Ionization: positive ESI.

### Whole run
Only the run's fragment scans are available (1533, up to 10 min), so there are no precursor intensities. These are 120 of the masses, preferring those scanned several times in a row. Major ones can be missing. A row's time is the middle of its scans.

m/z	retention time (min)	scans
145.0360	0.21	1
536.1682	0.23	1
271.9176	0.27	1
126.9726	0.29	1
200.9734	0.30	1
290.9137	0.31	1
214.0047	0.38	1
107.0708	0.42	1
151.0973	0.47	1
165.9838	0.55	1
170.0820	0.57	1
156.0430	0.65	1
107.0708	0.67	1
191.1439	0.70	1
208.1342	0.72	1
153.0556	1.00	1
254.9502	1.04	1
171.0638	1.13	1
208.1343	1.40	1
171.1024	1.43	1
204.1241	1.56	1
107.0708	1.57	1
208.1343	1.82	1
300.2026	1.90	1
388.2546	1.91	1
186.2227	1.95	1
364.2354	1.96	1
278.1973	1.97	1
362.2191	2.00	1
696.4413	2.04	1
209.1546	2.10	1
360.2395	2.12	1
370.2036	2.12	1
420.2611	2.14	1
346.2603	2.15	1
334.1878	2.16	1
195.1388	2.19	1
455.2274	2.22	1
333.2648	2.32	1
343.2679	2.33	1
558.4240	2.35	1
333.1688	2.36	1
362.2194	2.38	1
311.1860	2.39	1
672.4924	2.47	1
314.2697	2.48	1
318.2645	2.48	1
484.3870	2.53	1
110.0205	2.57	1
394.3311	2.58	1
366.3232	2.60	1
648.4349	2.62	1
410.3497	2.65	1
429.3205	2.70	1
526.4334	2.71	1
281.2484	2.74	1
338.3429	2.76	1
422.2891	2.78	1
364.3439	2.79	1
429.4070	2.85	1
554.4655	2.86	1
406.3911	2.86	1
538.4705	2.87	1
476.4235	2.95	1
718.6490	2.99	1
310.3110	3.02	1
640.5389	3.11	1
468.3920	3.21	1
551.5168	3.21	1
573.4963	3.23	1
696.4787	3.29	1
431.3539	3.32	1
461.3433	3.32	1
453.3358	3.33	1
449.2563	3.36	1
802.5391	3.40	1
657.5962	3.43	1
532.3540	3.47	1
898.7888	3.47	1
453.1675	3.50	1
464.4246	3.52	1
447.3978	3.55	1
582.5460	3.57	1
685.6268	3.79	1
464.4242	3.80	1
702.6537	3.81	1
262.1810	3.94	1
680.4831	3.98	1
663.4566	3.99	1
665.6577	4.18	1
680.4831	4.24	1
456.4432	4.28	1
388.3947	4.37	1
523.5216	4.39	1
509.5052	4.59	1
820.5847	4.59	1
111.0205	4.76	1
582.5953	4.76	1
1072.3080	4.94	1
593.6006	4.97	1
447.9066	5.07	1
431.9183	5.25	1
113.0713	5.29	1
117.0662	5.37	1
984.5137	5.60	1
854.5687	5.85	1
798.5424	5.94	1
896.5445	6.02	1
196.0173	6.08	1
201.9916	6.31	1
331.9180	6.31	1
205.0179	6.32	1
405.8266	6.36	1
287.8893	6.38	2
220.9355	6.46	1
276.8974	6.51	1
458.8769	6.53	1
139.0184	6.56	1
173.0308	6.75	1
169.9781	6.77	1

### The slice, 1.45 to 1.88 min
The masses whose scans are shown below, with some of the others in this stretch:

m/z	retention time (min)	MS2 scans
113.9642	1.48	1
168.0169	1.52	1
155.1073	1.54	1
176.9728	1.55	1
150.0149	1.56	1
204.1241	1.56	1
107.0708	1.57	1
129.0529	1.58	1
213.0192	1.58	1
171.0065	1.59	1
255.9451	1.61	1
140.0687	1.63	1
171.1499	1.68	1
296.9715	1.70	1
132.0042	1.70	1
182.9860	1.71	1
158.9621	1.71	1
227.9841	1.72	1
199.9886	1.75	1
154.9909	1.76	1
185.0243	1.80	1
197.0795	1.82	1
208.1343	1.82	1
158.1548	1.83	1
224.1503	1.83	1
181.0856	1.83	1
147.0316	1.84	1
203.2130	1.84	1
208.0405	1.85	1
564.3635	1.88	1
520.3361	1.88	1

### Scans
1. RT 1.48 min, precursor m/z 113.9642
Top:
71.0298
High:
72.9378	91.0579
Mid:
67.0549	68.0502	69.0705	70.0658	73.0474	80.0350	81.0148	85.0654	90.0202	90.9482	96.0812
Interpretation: Reads as iron adduct ion (FeC2H4NO+). This scan alone may not settle the call. (p = 0.95)

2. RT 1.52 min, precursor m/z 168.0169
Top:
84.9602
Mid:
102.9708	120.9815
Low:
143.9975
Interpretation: Likely inorganic or metal-containing ion. (p = 0.80)

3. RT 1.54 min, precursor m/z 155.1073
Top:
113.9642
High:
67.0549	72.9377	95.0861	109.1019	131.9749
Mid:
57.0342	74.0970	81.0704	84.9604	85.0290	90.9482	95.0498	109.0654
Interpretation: Likely formula C9H14O2 ([M+H]+, ion C9H15O2+). Much of the strong signal is not assigned to this ion.

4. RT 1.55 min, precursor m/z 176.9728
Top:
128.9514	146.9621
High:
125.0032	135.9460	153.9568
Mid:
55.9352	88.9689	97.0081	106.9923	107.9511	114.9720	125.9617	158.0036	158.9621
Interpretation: Likely inorganic or metal-containing ion. (p = 0.80)

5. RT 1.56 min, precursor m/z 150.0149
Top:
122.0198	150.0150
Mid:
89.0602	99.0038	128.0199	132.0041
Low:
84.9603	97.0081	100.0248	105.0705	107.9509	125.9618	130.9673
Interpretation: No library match. No formula scored well. Mass differences fit H2O to 132.0041, CO to 122.0198.

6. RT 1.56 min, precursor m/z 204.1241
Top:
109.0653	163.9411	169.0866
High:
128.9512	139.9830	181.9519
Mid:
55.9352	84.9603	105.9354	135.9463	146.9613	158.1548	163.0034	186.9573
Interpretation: Likely formula C9H14O4 ([M+NH4]+, ion C9H18NO4+). Much of the strong signal is not assigned to this ion.

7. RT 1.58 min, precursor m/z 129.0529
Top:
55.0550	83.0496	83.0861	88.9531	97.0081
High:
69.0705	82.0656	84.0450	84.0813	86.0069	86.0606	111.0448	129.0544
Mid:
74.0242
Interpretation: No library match. No formula scored well. Small ions: 84.0450 C4H6NO+, 74.0242 C2H4NO2+. Possible markers: 84.0450 (glutamate or glutamine fragment).

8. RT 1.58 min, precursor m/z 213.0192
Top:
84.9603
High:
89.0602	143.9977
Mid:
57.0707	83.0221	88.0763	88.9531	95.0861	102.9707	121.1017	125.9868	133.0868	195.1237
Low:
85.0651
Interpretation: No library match. No formula scored well.

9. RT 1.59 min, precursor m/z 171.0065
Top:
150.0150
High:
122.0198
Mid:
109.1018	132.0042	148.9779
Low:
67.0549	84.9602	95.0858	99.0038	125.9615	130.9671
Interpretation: Likely inorganic or metal-containing ion. This scan alone may not settle the call. (p = 0.78)

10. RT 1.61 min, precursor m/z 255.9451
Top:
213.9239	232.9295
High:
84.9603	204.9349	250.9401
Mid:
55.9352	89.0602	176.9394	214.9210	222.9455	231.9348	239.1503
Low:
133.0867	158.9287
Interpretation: Likely inorganic or metal-containing ion. (p = 0.80)

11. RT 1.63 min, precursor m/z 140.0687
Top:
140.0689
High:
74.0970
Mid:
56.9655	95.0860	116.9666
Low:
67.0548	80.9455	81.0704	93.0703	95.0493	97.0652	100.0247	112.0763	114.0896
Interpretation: Tentative composition C5H11NNaO2+. This spectrum alone may not be enough to confirm it.

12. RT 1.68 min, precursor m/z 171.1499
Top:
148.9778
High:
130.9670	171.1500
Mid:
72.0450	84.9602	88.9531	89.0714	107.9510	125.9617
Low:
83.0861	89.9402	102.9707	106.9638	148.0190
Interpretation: Tentative composition C9H19N2O+. Much of the strong signal is not assigned to this ion.

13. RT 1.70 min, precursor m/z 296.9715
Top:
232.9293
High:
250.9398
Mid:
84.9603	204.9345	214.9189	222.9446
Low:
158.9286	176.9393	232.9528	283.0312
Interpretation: Likely inorganic or metal-containing ion. (p = 0.80)

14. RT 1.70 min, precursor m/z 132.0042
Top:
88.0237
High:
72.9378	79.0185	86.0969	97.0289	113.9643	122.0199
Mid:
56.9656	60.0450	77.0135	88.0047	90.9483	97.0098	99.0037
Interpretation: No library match. No formula scored well.

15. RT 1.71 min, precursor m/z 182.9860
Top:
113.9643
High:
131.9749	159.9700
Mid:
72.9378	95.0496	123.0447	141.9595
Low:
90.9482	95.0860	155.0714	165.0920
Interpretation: Likely inorganic or metal-containing ion. This scan alone may not settle the call. (p = 0.78)

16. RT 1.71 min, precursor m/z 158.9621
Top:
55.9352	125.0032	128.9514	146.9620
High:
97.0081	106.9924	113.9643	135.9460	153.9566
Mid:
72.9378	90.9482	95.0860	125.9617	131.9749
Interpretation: Likely salt cluster ion. (p = 0.80)

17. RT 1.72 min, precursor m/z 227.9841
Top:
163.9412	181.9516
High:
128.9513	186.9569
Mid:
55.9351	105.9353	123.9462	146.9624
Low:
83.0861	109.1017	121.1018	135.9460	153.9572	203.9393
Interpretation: Likely inorganic or metal-containing ion. (p = 0.80)

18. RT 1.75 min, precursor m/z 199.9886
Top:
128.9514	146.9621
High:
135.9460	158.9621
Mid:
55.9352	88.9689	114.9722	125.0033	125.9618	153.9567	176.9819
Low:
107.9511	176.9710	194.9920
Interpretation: Likely inorganic or metal-containing ion. (p = 0.80)

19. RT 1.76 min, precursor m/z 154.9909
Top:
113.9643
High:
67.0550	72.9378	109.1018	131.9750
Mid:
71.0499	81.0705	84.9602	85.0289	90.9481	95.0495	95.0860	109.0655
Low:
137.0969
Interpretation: Reads as iron adduct ion (FeC4H7N2O+). (p = 0.95)

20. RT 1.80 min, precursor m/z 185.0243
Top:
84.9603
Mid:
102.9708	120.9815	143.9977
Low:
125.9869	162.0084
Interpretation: Reads as calcium adduct ion (CaC5H9N2O3+). (p = 0.93)

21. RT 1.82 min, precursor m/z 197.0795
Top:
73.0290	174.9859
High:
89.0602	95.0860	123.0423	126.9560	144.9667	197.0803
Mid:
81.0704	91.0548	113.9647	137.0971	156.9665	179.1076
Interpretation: Tentative composition C8H14NaO4+. This ion alone may not settle the call.

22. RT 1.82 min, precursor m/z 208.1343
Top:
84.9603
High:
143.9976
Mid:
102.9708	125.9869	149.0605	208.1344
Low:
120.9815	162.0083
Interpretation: Tentative composition C12H18NO2+. Much of the strong signal is not assigned to this ion.

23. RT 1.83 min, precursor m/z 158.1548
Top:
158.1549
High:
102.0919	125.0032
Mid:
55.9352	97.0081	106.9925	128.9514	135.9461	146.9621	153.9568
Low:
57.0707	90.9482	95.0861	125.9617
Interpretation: Likely formula C9H19NO ([M+H]+, ion C9H20NO+). Much of the strong signal is not assigned to this ion.

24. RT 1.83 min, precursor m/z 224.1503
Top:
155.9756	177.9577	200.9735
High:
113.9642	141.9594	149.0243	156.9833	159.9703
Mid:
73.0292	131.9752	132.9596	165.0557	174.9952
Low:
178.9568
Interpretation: Likely inorganic or metal-containing ion. (p = 0.80)

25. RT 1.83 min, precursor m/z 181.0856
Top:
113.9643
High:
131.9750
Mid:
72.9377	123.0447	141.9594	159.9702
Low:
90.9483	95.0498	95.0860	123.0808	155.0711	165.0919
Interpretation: Likely inorganic or metal-containing ion. (p = 0.80)

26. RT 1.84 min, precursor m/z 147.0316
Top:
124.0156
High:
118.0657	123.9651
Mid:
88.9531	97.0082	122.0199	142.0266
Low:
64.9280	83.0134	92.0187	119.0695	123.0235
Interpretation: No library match. No formula scored well. Small ions: 83.0134 C4H3O2+.

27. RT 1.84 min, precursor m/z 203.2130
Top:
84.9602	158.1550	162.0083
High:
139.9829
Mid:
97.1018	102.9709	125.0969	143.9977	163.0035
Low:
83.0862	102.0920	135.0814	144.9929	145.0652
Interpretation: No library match. No formula scored well. Mass differences fit C2H7N to 158.1550. Small ions: 158.1550 C9H20NO+, 102.0920 C5H12NO+.

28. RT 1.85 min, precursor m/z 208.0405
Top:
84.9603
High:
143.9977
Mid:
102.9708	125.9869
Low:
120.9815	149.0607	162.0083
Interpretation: Reads as calcium adduct ion (CaC7H10N3O2+). (p = 0.80)

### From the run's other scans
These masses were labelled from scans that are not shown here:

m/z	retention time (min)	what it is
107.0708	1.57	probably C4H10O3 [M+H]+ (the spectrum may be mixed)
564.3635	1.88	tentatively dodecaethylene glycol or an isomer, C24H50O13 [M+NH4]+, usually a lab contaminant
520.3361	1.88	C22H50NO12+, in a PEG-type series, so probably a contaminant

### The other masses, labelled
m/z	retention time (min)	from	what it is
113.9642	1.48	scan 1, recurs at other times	probably an iron adduct ion (perhaps background, or a peak's tail)
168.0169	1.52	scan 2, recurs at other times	probably an inorganic or metal-containing ion (perhaps background, or a peak's tail)
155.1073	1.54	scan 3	probably C9H14O2 [M+H]+ (the spectrum may be mixed)
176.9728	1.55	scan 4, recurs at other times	probably an inorganic or metal-containing ion (perhaps background, or a peak's tail)
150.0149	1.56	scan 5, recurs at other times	unassigned (perhaps background, or a peak's tail)
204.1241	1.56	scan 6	probably C9H14O4 [M+NH4]+ (the spectrum may be mixed)
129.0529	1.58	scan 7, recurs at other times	unassigned (perhaps background, or a peak's tail)
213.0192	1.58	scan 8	unassigned
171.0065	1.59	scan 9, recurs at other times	probably an inorganic or metal-containing ion (perhaps background, or a peak's tail)
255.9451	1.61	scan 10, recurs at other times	probably an inorganic or metal-containing ion (perhaps background, or a peak's tail)
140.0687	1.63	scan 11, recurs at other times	tentatively C5H11NNaO2+ (perhaps background, or a peak's tail)
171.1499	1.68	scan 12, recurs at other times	tentatively C9H19N2O+ (the spectrum may be mixed) (perhaps background, or a peak's tail)
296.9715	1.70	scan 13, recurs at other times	probably an inorganic or metal-containing ion (perhaps background, or a peak's tail)
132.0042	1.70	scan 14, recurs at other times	unassigned (perhaps background, or a peak's tail)
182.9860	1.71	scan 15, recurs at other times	probably an inorganic or metal-containing ion (perhaps background, or a peak's tail)
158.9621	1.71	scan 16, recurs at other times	probably a salt cluster ion (perhaps background, or a peak's tail)
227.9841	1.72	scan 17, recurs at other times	probably an inorganic or metal-containing ion (perhaps background, or a peak's tail)
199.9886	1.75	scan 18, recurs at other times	probably an inorganic or metal-containing ion (perhaps background, or a peak's tail)
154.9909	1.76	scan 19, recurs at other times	probably an iron adduct ion (perhaps background, or a peak's tail)
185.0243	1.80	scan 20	probably a calcium adduct ion
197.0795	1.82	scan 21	tentatively C8H14NaO4+
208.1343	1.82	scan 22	tentatively C12H18NO2+ (the spectrum may be mixed)
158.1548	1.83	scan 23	probably C9H19NO [M+H]+ (the spectrum may be mixed)
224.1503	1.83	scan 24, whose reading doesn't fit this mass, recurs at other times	unassigned (perhaps background, or a peak's tail)
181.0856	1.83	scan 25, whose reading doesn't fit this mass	unassigned
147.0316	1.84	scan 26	unassigned
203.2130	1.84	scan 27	unassigned
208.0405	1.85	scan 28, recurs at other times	probably a calcium adduct ion (perhaps background, or a peak's tail)